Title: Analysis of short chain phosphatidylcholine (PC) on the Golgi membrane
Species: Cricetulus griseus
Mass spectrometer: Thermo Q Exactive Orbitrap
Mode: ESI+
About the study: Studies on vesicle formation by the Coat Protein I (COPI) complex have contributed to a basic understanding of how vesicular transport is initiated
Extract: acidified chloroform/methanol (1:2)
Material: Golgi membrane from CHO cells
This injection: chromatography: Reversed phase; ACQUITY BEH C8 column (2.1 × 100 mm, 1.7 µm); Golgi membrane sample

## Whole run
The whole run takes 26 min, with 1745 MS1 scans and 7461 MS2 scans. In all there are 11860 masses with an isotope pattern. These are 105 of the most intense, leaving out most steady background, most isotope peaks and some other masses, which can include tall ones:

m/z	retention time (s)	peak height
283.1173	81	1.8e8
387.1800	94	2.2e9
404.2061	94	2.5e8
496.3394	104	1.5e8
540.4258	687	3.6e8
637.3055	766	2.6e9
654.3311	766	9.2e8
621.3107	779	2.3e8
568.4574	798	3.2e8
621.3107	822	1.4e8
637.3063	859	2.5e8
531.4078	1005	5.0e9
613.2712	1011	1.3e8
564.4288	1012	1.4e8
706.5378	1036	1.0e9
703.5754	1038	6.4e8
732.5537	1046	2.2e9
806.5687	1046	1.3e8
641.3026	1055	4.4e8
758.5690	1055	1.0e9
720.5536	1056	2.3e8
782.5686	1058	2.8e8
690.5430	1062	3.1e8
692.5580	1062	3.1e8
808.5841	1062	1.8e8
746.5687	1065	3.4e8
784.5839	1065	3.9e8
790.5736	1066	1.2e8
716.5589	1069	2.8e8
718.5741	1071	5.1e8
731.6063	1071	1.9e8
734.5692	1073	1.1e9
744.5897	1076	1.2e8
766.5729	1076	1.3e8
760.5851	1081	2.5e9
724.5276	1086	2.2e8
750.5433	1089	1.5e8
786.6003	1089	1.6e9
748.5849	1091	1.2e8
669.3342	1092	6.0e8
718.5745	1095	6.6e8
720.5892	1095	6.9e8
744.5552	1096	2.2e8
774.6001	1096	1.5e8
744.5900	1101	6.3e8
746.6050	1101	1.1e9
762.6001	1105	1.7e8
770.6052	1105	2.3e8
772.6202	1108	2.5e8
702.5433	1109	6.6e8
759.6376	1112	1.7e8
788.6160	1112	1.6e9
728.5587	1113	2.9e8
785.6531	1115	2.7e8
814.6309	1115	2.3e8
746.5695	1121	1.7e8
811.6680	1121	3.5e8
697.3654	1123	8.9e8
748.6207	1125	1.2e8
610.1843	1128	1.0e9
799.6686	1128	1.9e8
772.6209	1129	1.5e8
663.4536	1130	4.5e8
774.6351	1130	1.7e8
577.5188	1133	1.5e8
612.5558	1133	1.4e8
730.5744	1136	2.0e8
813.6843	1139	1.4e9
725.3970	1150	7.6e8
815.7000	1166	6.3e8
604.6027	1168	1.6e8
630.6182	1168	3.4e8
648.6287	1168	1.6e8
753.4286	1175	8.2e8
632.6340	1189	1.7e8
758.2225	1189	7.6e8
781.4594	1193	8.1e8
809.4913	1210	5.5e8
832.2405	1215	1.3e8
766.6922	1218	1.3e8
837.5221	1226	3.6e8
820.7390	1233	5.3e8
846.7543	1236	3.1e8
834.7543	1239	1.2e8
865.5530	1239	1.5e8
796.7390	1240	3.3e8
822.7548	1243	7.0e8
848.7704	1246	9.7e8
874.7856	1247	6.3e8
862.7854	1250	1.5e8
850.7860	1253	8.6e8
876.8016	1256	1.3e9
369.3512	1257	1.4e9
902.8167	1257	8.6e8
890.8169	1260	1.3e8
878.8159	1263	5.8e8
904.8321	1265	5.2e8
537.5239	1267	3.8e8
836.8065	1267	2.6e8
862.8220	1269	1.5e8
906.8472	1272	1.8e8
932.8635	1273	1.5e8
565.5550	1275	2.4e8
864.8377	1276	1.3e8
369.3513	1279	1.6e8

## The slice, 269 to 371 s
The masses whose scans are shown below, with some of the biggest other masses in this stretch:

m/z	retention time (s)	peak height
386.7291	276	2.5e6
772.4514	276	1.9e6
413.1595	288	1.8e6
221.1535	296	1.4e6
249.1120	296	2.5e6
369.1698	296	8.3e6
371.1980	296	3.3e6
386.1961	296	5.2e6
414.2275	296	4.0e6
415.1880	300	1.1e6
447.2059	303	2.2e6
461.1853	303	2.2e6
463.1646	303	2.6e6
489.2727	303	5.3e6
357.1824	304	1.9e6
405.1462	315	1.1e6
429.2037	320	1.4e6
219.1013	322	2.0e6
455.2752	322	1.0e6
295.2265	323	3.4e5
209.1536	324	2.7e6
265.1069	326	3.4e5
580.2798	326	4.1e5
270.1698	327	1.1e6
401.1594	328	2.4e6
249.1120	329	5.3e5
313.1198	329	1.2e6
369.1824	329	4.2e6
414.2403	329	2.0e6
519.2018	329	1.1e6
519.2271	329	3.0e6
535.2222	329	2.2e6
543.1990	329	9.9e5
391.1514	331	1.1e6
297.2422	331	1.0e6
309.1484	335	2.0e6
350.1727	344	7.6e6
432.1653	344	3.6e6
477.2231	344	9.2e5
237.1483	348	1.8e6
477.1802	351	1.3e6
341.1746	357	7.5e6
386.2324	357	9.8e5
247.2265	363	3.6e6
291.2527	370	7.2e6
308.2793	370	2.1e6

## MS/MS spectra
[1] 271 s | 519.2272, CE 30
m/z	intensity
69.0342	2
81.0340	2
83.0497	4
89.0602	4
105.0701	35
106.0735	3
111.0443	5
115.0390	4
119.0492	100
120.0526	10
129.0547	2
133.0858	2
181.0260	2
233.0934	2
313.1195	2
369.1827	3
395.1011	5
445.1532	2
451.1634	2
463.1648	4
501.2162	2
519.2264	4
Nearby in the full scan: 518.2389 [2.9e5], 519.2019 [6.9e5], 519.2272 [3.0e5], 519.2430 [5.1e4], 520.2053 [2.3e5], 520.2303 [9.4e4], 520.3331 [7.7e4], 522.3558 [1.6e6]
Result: Low-mass fragments fit 111.0443 C6H7O2+, 105.0701 C8H9+. No confident formula. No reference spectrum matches. The spectrum may be mixed.

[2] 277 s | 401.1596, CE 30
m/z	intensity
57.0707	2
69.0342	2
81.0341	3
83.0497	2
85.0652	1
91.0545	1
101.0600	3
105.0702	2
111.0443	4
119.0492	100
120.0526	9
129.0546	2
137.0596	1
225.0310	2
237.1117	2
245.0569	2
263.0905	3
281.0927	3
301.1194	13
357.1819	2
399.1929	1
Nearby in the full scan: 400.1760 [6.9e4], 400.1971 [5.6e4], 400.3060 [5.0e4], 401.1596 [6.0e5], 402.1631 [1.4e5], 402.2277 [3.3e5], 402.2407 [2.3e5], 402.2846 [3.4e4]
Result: Likely formula C22H24O7 ([M+H]+, ion C22H25O7+). Confidence 0.93. Likely class: Benzene and substituted derivatives.

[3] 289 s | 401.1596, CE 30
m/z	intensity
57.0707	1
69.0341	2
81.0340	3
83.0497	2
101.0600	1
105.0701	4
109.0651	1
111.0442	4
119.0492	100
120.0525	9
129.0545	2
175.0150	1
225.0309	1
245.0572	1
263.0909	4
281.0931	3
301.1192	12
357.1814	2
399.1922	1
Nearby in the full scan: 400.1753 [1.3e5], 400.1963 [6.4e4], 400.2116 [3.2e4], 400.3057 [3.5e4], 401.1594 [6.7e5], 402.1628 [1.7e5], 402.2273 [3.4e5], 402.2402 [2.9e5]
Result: Likely formula C22H24O7 ([M+H]+, ion C22H25O7+). Confidence 0.93. Likely class: Benzene and substituted derivatives.

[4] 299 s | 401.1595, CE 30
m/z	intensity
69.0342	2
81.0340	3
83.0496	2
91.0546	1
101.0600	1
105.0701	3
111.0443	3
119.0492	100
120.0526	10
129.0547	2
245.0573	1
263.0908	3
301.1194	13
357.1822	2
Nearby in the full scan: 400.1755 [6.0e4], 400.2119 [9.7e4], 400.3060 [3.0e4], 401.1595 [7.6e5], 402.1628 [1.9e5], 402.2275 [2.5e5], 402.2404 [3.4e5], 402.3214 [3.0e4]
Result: Likely formula C22H24O7 ([M+H]+, ion C22H25O7+). Confidence 0.94. Likely class: Benzene and substituted derivatives.

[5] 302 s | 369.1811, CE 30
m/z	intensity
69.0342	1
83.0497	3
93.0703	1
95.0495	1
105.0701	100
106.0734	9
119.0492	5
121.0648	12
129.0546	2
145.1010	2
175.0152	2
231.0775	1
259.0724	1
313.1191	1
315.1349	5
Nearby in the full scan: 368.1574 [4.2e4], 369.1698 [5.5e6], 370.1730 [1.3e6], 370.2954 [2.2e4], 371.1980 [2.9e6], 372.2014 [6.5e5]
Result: Tentative formulas, best first: C21H25N2O4+, score 0.85. If right, neutral C21H24N2O4, [M+H]+. If C21H25N2O4+: fragment formulas: 315.1349 C17H19N2O4+, 121.0648 C8H9O+, 119.0492 C8H7O+, 105.0701 C8H9+. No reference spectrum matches. The spectrum may be mixed.

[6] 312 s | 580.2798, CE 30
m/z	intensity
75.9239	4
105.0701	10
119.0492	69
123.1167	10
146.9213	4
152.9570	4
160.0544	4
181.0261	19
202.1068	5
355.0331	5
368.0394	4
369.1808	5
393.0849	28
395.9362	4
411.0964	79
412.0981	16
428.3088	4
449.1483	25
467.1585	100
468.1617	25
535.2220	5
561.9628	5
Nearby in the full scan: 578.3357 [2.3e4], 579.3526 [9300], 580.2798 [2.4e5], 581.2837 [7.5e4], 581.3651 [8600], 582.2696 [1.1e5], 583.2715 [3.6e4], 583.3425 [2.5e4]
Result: Low-mass fragments fit 105.0701 C8H9+. No confident formula. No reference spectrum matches.

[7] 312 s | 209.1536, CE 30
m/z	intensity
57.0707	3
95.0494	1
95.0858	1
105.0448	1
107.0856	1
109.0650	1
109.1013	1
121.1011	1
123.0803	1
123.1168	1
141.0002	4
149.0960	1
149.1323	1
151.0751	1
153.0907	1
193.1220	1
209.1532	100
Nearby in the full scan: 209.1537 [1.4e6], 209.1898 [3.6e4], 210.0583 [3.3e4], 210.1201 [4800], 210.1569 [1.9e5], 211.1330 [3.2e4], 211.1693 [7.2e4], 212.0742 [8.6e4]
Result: Losses from the precursor: C4H8 to 153.0907, C2H4O2 to 149.1323. Assigned ions: 193.1220 C12H17O2+, 95.0494 C6H7O+, 57.0707 C4H9+. Likely formula C13H20O2 ([M+H]+, ion C13H21O2+). Confidence 0.83.

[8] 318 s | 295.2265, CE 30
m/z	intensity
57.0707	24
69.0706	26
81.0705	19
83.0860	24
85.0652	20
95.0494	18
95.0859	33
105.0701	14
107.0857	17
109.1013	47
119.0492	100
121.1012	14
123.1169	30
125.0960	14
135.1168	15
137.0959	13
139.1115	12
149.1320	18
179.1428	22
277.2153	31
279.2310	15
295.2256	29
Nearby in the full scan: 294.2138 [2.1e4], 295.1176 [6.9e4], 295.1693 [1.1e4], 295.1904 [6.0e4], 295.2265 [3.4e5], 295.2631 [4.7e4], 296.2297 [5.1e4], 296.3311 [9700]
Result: Peaks explained: 119.0492 C8H7O+, 109.1013 C8H13+. Likely formula C18H30O3 ([M+H]+, ion C18H31O3+). Confidence 0.94.

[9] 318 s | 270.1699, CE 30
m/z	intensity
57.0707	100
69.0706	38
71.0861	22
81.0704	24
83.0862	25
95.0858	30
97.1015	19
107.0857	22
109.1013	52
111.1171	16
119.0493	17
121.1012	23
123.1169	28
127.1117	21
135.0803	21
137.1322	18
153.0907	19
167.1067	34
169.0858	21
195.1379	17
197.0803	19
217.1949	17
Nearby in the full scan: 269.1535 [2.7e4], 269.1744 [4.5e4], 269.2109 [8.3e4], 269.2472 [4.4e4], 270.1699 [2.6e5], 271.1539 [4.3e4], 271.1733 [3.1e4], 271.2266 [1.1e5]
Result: Likely formula C14H20O4 ([M+NH4]+, ion C14H24NO4+). Confidence 0.94.

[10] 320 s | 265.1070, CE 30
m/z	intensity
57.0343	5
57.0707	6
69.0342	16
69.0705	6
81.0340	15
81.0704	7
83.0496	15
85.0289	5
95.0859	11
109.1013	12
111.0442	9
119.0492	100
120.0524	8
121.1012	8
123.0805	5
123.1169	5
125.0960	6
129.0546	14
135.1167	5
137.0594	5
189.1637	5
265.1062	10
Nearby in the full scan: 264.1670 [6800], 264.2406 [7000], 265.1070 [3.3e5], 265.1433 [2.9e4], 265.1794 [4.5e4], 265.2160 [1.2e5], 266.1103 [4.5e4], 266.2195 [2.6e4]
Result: Assigned ions: 119.0492 C8H7O+, 69.0342 C4H5O+. Ion formula C14H17O5+; adduct and structure open. Confidence 1.00.

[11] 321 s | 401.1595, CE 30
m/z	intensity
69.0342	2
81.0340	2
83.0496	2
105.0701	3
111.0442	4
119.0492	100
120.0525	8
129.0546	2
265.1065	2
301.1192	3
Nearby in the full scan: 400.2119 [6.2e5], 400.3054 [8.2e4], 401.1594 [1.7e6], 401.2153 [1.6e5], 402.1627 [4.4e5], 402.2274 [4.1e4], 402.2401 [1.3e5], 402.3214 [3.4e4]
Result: Likely formula C22H24O7 ([M+H]+, ion C22H25O7+). Confidence 0.95. Likely class: Benzene and substituted derivatives.

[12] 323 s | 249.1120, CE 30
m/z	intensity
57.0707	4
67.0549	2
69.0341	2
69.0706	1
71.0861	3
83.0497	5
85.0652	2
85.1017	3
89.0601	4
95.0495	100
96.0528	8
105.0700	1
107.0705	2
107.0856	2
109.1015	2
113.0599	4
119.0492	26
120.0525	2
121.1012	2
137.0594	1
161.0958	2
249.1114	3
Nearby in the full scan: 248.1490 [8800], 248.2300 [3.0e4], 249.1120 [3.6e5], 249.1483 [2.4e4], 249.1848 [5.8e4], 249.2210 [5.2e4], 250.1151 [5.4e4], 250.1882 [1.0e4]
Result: Peaks explained: 119.0492 C8H7O+, 95.0495 C6H7O+. Ion formula C14H17O4+; adduct and structure open. Confidence 0.98.
Chance of each structure for C14H16O4 [M+H]+: Cc1ccc(C(=O)OC2COC3CCOC32)cc1 (in silico) 14%; something else 86%

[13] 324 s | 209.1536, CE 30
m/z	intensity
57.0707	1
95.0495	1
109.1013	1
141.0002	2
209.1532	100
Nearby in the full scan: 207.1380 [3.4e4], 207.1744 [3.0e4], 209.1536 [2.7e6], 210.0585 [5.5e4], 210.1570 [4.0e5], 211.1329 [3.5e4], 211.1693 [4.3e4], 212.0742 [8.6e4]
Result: Fragments: 95.0495 C6H7O+, 57.0707 C4H9+. Tentative composition C13H21O2+. Confidence 0.83.

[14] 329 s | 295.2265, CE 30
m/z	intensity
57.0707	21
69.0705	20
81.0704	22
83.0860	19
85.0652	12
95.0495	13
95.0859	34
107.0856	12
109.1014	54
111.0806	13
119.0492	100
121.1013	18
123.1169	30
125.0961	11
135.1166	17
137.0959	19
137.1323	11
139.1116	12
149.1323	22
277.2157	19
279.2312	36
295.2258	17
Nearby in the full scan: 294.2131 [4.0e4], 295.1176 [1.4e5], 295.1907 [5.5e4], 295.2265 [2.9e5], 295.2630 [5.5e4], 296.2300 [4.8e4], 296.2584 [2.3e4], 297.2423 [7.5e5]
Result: Assigned ions: 119.0492 C8H7O+, 109.1014 C8H13+. Likely formula C18H30O3 ([M+H]+, ion C18H31O3+). Confidence 0.94.

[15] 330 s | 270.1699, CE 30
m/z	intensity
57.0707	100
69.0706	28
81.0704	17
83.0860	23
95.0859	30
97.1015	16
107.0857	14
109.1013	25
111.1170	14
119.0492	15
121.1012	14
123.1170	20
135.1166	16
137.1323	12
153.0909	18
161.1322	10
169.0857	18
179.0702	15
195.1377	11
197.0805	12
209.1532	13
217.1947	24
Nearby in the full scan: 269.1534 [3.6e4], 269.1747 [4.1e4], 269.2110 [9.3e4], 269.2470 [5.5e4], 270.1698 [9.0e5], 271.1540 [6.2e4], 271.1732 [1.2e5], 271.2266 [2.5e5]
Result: Assigned product ions: 153.0909 C9H13O2+, 109.1013 C8H13+, 95.0859 C7H11+, 83.0860 C6H11+, 69.0706 C5H9+, 57.0707 C4H9+. Likely formula C14H20O4 ([M+NH4]+, ion C14H24NO4+). Confidence 0.94.

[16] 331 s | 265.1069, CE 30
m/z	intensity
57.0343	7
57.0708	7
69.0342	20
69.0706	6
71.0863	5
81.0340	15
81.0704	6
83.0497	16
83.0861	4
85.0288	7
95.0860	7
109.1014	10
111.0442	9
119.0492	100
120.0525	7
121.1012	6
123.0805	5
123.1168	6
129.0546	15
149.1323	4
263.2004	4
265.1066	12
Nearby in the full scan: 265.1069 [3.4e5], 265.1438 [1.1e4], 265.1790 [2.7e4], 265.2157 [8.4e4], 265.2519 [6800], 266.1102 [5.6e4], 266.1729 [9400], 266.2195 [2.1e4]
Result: Fragment formulas: 129.0546 C6H9O3+, 119.0492 C8H7O+, 83.0497 C5H7O+, 69.0342 C4H5O+. Ion formula C14H17O5+; adduct and structure open. Confidence 1.00.

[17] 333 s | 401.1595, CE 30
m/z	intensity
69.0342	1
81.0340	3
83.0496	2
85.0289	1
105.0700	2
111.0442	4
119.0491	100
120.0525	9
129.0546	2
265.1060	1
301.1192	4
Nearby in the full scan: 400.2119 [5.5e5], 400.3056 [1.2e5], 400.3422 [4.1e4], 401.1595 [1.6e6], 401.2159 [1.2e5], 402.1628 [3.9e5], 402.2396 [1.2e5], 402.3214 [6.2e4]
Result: Peaks explained: 119.0491 C8H7O+, 111.0442 C6H7O2+. Likely formula C22H24O7 ([M+H]+, ion C22H25O7+). Confidence 0.95.

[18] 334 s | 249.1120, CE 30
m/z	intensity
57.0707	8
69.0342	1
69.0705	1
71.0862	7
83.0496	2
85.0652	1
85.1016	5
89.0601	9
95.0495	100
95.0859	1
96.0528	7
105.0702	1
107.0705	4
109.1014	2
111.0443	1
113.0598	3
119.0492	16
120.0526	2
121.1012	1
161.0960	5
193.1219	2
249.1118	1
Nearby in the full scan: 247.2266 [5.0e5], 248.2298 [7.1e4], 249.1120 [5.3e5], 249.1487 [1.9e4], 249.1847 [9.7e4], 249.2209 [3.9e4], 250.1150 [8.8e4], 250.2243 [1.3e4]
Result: Assigned product ions: 161.0960 C11H13O+, 119.0492 C8H7O+, 95.0495 C6H7O+, 85.1016 C6H13+, 71.0862 C5H11+, 57.0707 C4H9+. Ion formula C14H17O4+; adduct and structure open. Confidence 0.98.
Chance of each structure for C14H16O4 [M+H]+: Cc1ccc(C(=O)OC2COC3CCOC32)cc1 (in silico) 14%; something else 86%

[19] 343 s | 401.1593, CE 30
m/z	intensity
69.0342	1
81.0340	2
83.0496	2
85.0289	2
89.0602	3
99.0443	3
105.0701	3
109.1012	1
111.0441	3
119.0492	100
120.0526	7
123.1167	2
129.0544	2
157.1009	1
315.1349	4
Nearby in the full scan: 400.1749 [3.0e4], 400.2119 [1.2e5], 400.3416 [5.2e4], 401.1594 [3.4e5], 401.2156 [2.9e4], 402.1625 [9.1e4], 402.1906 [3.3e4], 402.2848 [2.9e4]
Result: Likely formula C22H24O7 ([M+H]+, ion C22H25O7+). Confidence 0.94. Likely class: Benzene and substituted derivatives.

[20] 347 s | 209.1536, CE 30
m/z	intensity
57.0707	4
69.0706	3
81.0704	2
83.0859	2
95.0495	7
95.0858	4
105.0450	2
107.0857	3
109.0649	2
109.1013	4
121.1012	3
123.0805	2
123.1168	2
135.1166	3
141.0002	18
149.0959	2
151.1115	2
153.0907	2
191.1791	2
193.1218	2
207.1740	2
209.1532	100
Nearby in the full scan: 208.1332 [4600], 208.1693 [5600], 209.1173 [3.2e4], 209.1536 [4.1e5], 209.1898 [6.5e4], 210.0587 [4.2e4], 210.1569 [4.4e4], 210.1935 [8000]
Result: Losses from the precursor: C4H8 to 153.0907. Peaks explained: 95.0858 C7H11+, 95.0495 C6H7O+, 57.0707 C4H9+. Likely formula C13H20O2 ([M+H]+, ion C13H21O2+). Confidence 0.85.

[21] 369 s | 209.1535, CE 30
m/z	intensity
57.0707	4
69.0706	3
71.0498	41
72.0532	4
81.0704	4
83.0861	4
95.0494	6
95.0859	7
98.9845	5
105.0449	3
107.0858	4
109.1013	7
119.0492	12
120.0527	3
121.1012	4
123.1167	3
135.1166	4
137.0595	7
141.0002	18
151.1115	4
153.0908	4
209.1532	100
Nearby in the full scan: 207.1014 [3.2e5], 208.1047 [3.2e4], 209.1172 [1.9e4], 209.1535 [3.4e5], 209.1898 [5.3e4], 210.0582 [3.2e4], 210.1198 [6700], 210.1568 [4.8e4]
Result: Assigned ions: 137.0595 C8H9O2+, 71.0498 C4H7O+. Ion formula C13H21O2+; adduct and structure open. Confidence 0.99.

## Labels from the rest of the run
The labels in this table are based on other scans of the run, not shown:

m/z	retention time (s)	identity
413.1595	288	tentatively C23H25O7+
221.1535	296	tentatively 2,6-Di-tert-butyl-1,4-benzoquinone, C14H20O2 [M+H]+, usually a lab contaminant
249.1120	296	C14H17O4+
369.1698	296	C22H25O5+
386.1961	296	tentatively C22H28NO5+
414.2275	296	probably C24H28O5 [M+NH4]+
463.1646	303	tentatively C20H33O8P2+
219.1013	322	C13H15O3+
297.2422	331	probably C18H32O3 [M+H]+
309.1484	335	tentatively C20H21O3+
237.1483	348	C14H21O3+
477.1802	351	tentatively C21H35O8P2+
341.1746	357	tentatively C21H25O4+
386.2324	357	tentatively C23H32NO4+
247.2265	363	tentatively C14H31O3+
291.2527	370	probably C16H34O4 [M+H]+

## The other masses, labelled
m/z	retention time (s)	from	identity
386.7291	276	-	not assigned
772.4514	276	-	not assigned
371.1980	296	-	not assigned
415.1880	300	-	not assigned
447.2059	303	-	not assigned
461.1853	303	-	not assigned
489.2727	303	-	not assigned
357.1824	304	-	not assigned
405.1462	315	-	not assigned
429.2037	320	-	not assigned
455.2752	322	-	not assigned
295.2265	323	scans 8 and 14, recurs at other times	probably C18H30O3 [M+H]+ (perhaps background, or a peak's tail)
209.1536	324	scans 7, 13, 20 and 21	probably C13H20O2 [M+H]+
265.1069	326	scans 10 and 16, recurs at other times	C14H17O5+ (perhaps background, or a peak's tail)
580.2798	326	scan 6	not assigned
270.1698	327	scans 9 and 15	probably C14H20O4 [M+NH4]+
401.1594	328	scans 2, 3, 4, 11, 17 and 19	probably C22H24O7 [M+H]+
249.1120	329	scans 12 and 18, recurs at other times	C14H17O4+ (perhaps background, or a peak's tail)
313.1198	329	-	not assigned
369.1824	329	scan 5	not assigned
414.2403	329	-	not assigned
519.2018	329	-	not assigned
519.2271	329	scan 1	not assigned
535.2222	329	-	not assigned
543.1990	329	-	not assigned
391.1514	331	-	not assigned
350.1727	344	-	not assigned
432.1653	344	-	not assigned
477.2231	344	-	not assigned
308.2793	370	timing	probably [M+NH4]+ of the molecule that gives 291.2527 (C16H34O4)

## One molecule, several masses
- At 370 s, 2 masses probably come from one molecule, C16H34O4: 291.2527 [M+H]+ and 308.2793 [M+NH4]+.